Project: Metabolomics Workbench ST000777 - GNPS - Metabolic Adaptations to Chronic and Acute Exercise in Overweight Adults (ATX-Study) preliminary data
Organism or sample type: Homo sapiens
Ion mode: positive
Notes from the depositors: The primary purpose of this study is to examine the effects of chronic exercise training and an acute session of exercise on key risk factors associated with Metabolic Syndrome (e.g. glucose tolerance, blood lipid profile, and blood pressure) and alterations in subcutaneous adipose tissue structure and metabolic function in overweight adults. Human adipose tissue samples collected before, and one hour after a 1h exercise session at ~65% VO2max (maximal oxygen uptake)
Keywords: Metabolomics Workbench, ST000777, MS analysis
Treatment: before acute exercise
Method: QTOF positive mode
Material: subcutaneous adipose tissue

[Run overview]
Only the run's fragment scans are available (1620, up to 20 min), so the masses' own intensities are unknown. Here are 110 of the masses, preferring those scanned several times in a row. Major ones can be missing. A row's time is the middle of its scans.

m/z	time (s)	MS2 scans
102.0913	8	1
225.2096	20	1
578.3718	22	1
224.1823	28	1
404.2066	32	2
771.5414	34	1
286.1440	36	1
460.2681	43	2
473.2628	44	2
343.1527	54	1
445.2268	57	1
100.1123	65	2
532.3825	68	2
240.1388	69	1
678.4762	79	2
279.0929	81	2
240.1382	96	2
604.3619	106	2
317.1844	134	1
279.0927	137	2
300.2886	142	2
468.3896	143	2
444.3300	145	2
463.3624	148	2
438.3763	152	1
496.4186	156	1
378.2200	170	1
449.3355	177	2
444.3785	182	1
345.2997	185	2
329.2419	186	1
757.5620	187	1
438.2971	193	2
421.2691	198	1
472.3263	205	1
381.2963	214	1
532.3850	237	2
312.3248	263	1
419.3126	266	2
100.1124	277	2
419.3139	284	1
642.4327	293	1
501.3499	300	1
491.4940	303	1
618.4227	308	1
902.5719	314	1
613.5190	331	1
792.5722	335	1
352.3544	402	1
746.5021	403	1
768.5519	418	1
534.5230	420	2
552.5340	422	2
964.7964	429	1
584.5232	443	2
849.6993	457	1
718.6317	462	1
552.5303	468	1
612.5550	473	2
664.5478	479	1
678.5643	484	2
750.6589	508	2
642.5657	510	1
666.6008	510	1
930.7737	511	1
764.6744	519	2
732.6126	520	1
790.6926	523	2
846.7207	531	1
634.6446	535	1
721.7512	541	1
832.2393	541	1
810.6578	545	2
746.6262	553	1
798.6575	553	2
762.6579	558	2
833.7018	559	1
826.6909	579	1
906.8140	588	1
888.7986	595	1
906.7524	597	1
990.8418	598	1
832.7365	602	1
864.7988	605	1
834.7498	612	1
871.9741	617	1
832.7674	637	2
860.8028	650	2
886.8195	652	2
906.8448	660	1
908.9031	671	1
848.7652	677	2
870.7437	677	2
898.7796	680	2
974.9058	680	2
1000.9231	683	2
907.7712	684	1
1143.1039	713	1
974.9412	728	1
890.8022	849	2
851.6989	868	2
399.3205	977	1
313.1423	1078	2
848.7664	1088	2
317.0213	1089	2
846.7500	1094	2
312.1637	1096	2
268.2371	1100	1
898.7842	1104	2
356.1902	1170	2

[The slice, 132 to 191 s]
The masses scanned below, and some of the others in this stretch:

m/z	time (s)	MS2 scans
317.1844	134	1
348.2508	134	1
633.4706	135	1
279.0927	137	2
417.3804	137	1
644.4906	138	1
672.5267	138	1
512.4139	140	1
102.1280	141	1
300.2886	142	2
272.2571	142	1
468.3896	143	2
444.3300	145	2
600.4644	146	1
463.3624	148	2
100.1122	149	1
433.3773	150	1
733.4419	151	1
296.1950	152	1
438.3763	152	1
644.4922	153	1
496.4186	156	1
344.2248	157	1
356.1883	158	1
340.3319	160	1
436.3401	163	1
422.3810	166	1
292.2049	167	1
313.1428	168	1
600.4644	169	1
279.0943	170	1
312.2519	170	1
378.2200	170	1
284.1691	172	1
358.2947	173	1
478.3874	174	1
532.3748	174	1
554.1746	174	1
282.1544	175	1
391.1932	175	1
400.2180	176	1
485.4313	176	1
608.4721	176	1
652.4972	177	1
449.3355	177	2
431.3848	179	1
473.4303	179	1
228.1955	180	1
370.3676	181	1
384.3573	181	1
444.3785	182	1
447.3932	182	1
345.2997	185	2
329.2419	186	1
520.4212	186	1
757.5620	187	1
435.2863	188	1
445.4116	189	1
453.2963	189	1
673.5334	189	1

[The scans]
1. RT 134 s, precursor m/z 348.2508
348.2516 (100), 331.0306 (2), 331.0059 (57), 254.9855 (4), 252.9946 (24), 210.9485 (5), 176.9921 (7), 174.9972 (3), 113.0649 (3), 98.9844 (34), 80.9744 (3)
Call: Ion formula probably C19H35NNaO3+. This ion alone may not settle the call.

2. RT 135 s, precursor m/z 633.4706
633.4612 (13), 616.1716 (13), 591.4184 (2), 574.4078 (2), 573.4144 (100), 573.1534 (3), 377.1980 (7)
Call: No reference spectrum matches. Candidate ion formulas, none certain: C38H65O7+ 0.34.

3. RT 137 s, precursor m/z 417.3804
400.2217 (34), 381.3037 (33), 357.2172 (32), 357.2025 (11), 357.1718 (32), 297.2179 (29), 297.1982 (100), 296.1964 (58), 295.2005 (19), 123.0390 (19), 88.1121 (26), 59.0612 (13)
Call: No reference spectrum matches. No confident formula. By mass alone: 88.1121 C5H14N+, 59.0612 C2H7N2+.

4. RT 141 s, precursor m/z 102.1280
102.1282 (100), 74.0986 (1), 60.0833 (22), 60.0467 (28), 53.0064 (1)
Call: Ion formula probably C6H16N+.

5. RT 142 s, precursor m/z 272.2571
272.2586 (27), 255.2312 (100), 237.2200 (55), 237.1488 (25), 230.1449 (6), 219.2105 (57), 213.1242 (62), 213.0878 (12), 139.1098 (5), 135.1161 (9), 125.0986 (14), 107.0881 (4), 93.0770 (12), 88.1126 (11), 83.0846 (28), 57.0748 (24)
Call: The ion is C16H34NO2+. Estimated probability 0.97.
Assigned peaks: 83.0846 C6H11+; 88.1126 C5H14N+; 135.1161 C10H15+; 219.2105 C16H27+ (loss of 2 H2O + NH3); 237.2200 C16H29O+ (loss of H2O + NH3); 255.2312 C16H31O2+ (loss of NH3); 272.2586 precursor
Ranked candidates for C16H30O2 [M+NH4]+: 0.29 5-Dodecyldihydro-2(3H)-furanone, CCCCCCCCCCCCC1CCC(=O)O1; 0.10 5-hexadecanolide, CCCCCCCCCCCC1CCCC(=O)O1; 0.61 something else

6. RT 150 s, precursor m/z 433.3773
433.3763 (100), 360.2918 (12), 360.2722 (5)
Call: Ion formula probably C27H49N2O2+. This scan alone may not settle the call. Estimated probability 0.85.
Assigned peaks: 360.2918 C23H38NO2+ (loss of C4H11N); 433.3763 precursor
Ranked candidates for C27H48N2O2 [M+H]+: 0.18 CCN(CC)CCCNC(=O)OC1CCC2(C)C(CCC3C4CCCC4(C)CCC32)C1; 0.82 something else

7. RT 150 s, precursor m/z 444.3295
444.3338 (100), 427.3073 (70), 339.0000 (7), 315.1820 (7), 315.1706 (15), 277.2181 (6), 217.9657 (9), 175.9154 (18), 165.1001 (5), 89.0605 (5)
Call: Tentatively CC(C)(C)CC(C)(C)c1ccc(OCCOCCOCCOCCOCCO)cc1 or a related isomer (C24H42O6, [M+NH4]+). Estimated probability 0.52.
Assigned peaks: 315.1820 C16H27O6+; 427.3073 C24H43O6+ (loss of NH3); 444.3338 precursor
Ranked candidates for C24H42O6 [M+NH4]+: 0.42 CC(C)(C)CC(C)(C)c1ccc(OCCOCCOCCOCCOCCO)cc1; 0.58 something else

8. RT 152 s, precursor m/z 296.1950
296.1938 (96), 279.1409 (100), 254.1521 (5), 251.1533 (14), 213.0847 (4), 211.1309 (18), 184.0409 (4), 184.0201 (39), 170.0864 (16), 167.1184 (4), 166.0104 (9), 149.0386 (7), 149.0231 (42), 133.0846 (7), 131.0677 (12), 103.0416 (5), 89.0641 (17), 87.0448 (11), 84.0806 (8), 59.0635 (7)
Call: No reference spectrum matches. No confident formula. By mass alone: 87.0448 C4H7O2+, 84.0806 C5H10N+.

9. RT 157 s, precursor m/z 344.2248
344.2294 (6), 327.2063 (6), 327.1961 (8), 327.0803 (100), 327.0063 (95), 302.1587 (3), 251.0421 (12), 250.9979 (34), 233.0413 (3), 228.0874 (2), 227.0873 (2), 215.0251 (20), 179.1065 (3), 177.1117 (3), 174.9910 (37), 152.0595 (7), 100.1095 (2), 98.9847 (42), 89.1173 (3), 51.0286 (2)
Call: Ion formula probably C14H34NO8+. The call may need more than this one scan. Some main peaks are unassigned, so the spectrum may be mixed.

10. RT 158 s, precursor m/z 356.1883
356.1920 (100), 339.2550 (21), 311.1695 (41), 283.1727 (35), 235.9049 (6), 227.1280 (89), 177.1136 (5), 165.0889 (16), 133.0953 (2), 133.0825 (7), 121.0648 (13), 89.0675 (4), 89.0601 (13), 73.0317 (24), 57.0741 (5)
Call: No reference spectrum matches. No confident formula. Mass differences fit CH3NO to 311.1695. By mass alone: 89.0601 C4H9O2+.

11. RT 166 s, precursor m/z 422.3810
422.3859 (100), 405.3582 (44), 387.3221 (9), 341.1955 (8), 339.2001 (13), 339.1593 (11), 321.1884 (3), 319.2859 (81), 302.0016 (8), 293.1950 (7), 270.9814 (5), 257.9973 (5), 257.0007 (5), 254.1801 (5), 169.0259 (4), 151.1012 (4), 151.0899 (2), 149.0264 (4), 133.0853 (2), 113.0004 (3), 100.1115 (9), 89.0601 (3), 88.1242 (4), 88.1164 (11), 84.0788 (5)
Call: C23H52NO5+; most likely C23H48O5 as [M+NH4]+. No structure assigned. This scan alone may not settle the call. Estimated probability 0.86.
Assigned peaks: 319.2859 C18H39O4+; 405.3582 C23H49O5+ (loss of NH3); 422.3859 precursor

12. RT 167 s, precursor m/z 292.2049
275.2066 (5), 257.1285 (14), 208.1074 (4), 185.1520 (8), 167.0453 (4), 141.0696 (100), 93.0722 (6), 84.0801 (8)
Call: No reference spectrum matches. Candidate ion formulas, none certain: C21H26N+ 0.89. Under C21H26N+: peaks explained: 141.0696 C11H9+, 84.0801 C5H10N+.

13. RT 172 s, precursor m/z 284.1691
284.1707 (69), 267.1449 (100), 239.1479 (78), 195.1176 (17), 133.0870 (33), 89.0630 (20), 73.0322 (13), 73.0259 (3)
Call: C11H26NO7+; most likely C11H22O7 as [M+NH4]+. No structure assigned. Estimated probability 0.93.
Assigned peaks: 133.0870 C6H13O3+; 239.1479 C10H23O6+ (loss of CH3NO); 267.1449 C11H23O7+ (loss of NH3); 284.1707 precursor
Ranked candidates for C11H22O7 [M+NH4]+: 0.22 O=COCCOCCOCCOCCOCCO (in silico); 0.78 something else

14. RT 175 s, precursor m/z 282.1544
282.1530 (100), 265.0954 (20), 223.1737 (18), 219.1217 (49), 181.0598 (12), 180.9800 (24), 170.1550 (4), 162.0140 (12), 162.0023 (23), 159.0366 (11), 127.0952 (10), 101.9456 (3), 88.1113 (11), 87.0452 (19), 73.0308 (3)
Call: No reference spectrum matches. No confident formula. By mass alone: 170.1550 C10H20NO+, 88.1113 C5H14N+.

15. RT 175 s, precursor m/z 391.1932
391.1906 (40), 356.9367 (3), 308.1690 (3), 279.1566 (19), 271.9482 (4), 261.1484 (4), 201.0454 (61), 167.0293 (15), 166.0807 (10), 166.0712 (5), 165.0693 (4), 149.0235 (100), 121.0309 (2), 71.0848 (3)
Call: The ion is C25H28ClN2+. Some main peaks are unassigned, so the spectrum may be mixed.

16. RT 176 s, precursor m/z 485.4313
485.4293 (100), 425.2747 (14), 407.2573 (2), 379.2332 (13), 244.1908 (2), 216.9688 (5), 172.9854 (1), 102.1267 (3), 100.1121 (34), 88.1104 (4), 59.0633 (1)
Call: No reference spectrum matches. No confident formula. By mass alone: 102.1267 C6H16N+, 100.1121 C6H14N+.

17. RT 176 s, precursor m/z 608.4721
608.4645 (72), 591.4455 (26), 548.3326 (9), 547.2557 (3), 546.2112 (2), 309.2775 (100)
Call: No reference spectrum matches. Candidate ion formulas, none certain: C32H66NO9+ 0.60. If right, neutral C32H62O9, [M+NH4]+. Under C32H66NO9+: assigned product ions: 591.4455 C32H63O9+, 309.2775 C20H37O2+. Mass differences fit NH3 to 591.4455.

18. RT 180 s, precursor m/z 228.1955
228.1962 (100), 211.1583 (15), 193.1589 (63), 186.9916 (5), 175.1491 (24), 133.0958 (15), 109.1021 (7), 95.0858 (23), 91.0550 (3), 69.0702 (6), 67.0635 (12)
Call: The ion is C13H26NO2+. Estimated probability 0.99.
Assigned peaks: 69.0702 C5H9+; 91.0550 C7H7+; 95.0858 C7H11+; 109.1021 C8H13+; 175.1491 C13H19+ (loss of 2 H2O + NH3); 193.1589 C13H21O+ (loss of H2O + NH3); 228.1962 precursor

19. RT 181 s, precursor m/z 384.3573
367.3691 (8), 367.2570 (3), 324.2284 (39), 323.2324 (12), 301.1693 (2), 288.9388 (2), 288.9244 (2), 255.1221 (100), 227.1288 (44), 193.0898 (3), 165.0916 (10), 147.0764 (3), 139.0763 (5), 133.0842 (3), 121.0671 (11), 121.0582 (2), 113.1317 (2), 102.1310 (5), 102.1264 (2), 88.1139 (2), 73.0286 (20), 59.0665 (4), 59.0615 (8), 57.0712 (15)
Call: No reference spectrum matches. No confident formula. By mass alone: 139.0763 C8H11O2+, 73.0286 C3H5O2+.

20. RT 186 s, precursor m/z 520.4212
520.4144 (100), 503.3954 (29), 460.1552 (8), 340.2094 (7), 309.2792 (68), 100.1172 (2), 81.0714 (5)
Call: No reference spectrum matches. No confident formula. Mass differences fit NH3 to 503.3954.

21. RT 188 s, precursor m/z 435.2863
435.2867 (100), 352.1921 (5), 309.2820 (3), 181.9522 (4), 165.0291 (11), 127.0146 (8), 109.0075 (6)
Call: Ion formula probably C22H44O6P+. This ion alone may not settle the call.

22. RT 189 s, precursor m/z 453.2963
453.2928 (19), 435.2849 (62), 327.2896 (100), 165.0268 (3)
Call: C22H46O7P+; most likely C22H45O7P as [M+H]+. No structure assigned. Estimated probability 0.84. Likely class: Glycerophospholipids.
Assigned peaks: 327.2896 C20H39O3+; 435.2849 C22H44O6P+ (loss of H2O); 453.2928 precursor
Ranked candidates for C22H45O7P [M+H]+: 0.15 CCCCCCCCCCCCCCCCC(=O)OCC(O)COP(=O)(OC)OC (in silico); 0.85 something else

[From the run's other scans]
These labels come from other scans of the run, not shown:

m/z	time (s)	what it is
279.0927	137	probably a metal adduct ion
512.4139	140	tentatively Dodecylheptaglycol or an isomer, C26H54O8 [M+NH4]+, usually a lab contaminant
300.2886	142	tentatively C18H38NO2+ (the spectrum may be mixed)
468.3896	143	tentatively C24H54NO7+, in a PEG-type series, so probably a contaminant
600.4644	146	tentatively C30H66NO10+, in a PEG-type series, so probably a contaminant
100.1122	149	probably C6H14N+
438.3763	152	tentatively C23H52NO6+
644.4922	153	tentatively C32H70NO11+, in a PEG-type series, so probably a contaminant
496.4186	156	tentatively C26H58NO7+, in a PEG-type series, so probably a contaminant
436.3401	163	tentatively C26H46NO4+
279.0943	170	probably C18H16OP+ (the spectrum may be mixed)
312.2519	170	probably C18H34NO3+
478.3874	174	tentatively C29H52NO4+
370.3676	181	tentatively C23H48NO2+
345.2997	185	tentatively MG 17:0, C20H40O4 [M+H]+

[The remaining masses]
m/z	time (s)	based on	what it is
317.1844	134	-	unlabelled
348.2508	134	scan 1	tentatively C19H35NNaO3+
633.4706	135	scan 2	unlabelled
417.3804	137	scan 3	unlabelled
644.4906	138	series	likely an ethoxylated polymer, in a series with steps of C2H4O
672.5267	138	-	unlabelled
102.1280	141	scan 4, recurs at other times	tentatively C6H16N+ (perhaps background, or a peak's tail)
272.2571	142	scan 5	C16H34NO2+
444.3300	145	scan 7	tentatively CC(C)(C)CC(C)(C)c1ccc(OCCOCCOCCOCCOCCO)cc1 or an isomer, C24H42O6 [M+NH4]+, usually a lab contaminant
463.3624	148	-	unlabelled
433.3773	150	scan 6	tentatively C27H49N2O2+
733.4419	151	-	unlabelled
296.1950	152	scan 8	unlabelled
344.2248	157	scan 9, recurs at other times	tentatively C14H34NO8+ (the spectrum may be mixed) (perhaps background, or a peak's tail)
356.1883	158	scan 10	unlabelled
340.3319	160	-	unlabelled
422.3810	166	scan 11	probably C23H48O5 [M+NH4]+
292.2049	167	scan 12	unlabelled
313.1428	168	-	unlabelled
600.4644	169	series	likely an ethoxylated polymer, in a series with steps of C2H4O
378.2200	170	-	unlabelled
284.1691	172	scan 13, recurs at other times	probably C11H22O7 [M+NH4]+ (perhaps background, or a peak's tail)
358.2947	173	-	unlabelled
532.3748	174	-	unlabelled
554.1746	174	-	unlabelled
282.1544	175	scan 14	unlabelled
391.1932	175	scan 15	probably C25H28ClN2+ (the spectrum may be mixed)
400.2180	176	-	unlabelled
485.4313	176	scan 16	unlabelled
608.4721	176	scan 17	unlabelled
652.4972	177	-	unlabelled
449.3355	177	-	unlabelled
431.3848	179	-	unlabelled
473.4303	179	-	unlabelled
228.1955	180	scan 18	C13H26NO2+
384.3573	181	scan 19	unlabelled
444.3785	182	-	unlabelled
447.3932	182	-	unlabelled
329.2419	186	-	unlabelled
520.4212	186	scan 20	unlabelled
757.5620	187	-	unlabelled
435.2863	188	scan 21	tentatively C22H44O6P+
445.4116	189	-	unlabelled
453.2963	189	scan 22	probably C22H45O7P [M+H]+
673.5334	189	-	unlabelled